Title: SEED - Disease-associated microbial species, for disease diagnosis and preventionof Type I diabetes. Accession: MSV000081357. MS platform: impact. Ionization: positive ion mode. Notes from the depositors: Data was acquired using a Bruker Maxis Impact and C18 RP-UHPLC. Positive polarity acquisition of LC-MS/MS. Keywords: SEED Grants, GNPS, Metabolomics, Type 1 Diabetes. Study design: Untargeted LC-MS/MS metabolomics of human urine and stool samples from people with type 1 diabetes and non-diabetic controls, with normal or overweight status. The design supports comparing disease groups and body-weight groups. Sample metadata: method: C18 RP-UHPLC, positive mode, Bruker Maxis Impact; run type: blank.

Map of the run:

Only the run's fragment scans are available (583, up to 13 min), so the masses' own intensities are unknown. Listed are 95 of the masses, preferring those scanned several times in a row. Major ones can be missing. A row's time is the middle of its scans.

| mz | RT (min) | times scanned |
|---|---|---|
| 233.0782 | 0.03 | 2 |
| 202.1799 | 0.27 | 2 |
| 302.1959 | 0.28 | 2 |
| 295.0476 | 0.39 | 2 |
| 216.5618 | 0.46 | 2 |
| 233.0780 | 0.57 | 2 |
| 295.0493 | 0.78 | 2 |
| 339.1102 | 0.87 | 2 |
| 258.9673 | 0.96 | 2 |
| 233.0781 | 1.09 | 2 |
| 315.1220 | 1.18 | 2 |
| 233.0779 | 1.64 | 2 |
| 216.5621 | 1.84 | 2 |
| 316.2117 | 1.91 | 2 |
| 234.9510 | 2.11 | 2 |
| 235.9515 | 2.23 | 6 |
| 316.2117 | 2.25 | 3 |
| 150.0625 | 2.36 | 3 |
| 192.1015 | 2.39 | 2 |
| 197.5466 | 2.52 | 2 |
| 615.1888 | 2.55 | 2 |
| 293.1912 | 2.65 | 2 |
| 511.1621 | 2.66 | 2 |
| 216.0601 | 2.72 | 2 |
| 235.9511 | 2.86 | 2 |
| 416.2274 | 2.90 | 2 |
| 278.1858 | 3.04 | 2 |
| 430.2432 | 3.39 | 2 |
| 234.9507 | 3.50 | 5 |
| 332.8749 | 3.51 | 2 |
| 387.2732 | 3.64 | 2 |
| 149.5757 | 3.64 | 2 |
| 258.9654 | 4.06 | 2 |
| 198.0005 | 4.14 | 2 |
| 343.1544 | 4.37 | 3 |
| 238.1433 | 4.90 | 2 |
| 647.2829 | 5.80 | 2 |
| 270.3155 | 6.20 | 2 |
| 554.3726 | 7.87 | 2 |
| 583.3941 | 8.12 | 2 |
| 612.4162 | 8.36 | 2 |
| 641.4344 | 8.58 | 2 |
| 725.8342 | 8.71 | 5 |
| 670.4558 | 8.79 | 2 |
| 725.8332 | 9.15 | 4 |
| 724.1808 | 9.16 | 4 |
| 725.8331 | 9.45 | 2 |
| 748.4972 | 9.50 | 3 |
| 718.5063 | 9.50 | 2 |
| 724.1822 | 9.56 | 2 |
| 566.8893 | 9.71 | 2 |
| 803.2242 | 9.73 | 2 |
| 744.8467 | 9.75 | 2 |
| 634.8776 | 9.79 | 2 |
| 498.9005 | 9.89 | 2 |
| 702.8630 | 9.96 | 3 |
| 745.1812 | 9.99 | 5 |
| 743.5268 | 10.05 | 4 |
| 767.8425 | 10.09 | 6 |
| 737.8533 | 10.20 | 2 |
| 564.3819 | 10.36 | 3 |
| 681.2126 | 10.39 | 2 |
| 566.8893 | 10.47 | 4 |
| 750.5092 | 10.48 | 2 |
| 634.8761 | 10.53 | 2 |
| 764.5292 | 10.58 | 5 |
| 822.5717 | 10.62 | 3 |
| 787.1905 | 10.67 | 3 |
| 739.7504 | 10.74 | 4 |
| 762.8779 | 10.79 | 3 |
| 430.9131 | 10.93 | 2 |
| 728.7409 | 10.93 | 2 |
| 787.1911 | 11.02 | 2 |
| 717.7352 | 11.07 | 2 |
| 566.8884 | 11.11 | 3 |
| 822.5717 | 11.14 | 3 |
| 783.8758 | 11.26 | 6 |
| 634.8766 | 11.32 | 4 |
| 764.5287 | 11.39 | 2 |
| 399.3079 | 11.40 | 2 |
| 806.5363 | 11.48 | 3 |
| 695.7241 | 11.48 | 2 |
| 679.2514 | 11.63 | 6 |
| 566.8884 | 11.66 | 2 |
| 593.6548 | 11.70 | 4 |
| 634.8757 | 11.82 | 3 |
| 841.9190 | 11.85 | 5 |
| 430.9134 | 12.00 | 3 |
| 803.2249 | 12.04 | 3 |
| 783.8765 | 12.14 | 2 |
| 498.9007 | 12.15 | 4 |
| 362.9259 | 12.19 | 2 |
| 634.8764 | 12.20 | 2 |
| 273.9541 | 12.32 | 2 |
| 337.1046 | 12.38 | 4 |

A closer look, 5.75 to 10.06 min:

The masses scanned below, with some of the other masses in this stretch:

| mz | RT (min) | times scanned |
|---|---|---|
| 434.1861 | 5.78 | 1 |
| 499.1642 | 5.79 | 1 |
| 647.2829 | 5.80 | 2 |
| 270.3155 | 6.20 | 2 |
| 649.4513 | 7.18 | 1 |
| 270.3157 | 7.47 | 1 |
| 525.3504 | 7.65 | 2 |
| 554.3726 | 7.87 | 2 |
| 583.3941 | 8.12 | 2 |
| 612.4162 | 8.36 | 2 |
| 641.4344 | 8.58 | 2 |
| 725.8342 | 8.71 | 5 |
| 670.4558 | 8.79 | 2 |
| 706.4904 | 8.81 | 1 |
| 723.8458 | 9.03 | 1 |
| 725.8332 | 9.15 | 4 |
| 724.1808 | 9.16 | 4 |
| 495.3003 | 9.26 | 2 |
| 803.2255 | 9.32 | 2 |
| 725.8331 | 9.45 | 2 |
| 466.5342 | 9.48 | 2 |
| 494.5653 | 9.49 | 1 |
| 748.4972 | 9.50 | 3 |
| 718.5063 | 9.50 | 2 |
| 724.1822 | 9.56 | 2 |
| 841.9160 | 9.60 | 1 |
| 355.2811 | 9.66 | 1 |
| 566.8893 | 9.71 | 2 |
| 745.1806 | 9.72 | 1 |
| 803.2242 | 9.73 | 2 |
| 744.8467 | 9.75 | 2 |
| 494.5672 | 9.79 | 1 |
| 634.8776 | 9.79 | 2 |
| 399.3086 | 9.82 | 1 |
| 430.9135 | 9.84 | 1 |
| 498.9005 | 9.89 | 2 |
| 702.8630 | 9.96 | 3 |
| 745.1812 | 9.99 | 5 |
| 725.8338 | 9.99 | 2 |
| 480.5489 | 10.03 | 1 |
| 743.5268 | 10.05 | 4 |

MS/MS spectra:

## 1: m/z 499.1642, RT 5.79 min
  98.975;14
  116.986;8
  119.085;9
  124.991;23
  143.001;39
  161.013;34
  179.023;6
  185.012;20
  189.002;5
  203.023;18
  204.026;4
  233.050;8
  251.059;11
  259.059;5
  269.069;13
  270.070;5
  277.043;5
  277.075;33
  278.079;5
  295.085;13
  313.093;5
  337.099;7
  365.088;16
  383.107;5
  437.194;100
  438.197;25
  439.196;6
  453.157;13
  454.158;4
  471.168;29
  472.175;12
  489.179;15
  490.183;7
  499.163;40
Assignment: Likely metal adduct ion. (p = 0.78)

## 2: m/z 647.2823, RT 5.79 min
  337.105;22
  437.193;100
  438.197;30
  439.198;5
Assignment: Ranked ion formulas (unconfirmed): C30H48O13P+ 0.18.

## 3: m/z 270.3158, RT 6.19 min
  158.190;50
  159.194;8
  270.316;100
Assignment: Ion formula probably C18H40N+. (p = 0.65). Class: Organonitrogen compounds.
Assigned peaks: m/z 158.190 C10H24N+; m/z 270.316 precursor

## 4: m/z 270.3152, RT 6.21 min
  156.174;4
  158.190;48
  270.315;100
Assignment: [M]+ of C18H40N; best candidate, uncertain: Dimethyldioctylammonium, CCCCCCCC[N+](C)(C)CCCCCCCC. (p = 0.61). Class: Organonitrogen compounds.
Assigned peaks: m/z 156.174 C10H22N+; m/z 158.190 C10H24N+; m/z 270.315 precursor
Candidates for C18H40N [M]+, with the chance of each: Dimethyldioctylammonium, CCCCCCCC[N+](C)(C)CCCCCCCC (0.61); something else (0.39)

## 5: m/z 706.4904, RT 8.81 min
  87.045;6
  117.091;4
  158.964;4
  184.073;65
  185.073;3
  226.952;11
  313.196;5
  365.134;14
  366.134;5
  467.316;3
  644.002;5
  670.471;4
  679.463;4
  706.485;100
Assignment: Low-mass fragments fit 87.045 C4H7O2+. Ranked ion formulas (unconfirmed): C37H74NO7P2+ 0.12.

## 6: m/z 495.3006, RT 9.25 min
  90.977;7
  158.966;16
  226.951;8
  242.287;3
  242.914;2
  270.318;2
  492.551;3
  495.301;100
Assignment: The ion is C29H45NaO3P+. This ion alone may not settle the call.

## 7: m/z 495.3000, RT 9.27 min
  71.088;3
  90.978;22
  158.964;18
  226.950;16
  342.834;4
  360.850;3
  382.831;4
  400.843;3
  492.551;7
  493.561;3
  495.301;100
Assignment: The ion is C29H45NaO3P+. This ion alone may not settle the call.

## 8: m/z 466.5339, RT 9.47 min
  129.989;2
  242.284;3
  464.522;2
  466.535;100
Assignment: The ion is C32H68N+.

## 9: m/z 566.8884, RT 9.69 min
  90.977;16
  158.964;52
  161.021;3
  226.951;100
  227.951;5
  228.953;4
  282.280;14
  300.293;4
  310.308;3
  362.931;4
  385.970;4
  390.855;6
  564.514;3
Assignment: Likely salt cluster ion. (p = 0.80)

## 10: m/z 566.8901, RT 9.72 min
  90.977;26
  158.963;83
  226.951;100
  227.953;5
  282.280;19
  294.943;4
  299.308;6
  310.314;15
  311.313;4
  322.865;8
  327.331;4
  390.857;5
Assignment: Likely salt cluster ion. (p = 0.80)

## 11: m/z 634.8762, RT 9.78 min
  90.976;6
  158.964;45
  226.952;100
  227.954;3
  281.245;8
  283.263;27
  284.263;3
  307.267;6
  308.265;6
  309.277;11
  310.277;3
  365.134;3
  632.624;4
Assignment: Likely salt cluster ion. (p = 0.80)

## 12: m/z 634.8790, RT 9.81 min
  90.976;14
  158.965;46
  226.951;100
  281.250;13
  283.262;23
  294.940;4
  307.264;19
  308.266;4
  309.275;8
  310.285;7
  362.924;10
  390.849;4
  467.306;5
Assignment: Likely salt cluster ion. (p = 0.80)

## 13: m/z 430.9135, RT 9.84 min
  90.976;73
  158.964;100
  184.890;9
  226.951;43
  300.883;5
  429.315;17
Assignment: Likely salt cluster ion. (p = 0.84)

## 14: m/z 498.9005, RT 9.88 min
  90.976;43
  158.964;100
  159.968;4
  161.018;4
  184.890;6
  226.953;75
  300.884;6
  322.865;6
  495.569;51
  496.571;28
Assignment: Likely salt cluster ion. (p = 0.80)

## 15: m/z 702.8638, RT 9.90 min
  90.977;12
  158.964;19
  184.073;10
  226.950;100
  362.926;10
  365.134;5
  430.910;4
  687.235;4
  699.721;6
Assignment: Likely salt cluster ion. (p = 0.82)

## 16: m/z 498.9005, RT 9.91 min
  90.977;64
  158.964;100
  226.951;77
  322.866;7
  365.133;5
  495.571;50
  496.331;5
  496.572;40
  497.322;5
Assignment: Likely salt cluster ion. (p = 0.80)

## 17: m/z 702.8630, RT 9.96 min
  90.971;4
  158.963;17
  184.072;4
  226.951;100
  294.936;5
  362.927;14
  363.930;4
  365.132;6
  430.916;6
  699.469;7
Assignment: Likely salt cluster ion. A better scan would help confirm this. (p = 0.80)

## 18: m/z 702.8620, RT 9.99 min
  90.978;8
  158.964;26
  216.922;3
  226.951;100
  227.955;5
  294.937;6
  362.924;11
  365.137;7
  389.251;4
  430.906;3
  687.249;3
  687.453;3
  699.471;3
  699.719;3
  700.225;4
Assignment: Likely salt cluster ion. (p = 0.82)

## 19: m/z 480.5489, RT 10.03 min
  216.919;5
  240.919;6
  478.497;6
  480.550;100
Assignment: Ion formula probably C33H70N+. A better scan would help confirm this.

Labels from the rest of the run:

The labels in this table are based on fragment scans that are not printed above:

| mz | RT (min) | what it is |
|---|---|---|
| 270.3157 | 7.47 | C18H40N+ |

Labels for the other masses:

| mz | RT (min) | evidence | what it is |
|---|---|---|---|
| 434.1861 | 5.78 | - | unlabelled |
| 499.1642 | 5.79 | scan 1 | probably a metal adduct ion |
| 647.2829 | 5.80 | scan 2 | unlabelled |
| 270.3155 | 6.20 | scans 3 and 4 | tentatively Dimethyldioctylammonium, C18H40N [M]+, usually a lab contaminant |
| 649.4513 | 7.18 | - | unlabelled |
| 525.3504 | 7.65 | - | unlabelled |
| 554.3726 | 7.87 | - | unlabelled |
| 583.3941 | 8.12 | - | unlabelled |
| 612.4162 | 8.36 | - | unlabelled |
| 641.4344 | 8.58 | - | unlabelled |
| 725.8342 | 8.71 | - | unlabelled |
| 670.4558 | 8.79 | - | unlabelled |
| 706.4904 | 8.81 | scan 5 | unlabelled |
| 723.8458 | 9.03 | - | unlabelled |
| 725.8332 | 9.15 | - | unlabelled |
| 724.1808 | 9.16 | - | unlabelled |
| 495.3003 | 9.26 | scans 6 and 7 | probably C29H45NaO3P+ |
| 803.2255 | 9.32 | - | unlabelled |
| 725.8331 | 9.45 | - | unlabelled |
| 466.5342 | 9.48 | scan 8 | probably C32H68N+ |
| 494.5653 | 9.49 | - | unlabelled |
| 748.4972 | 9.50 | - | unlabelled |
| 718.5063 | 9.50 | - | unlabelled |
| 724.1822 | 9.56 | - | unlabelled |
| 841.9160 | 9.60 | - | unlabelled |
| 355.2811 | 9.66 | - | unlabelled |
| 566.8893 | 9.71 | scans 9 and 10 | probably a salt cluster ion |
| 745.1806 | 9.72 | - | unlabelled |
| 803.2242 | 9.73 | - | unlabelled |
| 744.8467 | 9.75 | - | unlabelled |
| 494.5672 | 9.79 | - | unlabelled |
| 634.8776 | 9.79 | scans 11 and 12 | probably a salt cluster ion |
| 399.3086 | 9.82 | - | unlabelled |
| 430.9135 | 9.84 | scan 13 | probably a salt cluster ion |
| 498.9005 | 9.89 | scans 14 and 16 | probably a salt cluster ion |
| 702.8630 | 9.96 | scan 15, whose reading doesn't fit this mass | unlabelled |
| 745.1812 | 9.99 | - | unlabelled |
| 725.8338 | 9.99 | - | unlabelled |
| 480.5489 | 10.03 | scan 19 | tentatively C33H70N+ |
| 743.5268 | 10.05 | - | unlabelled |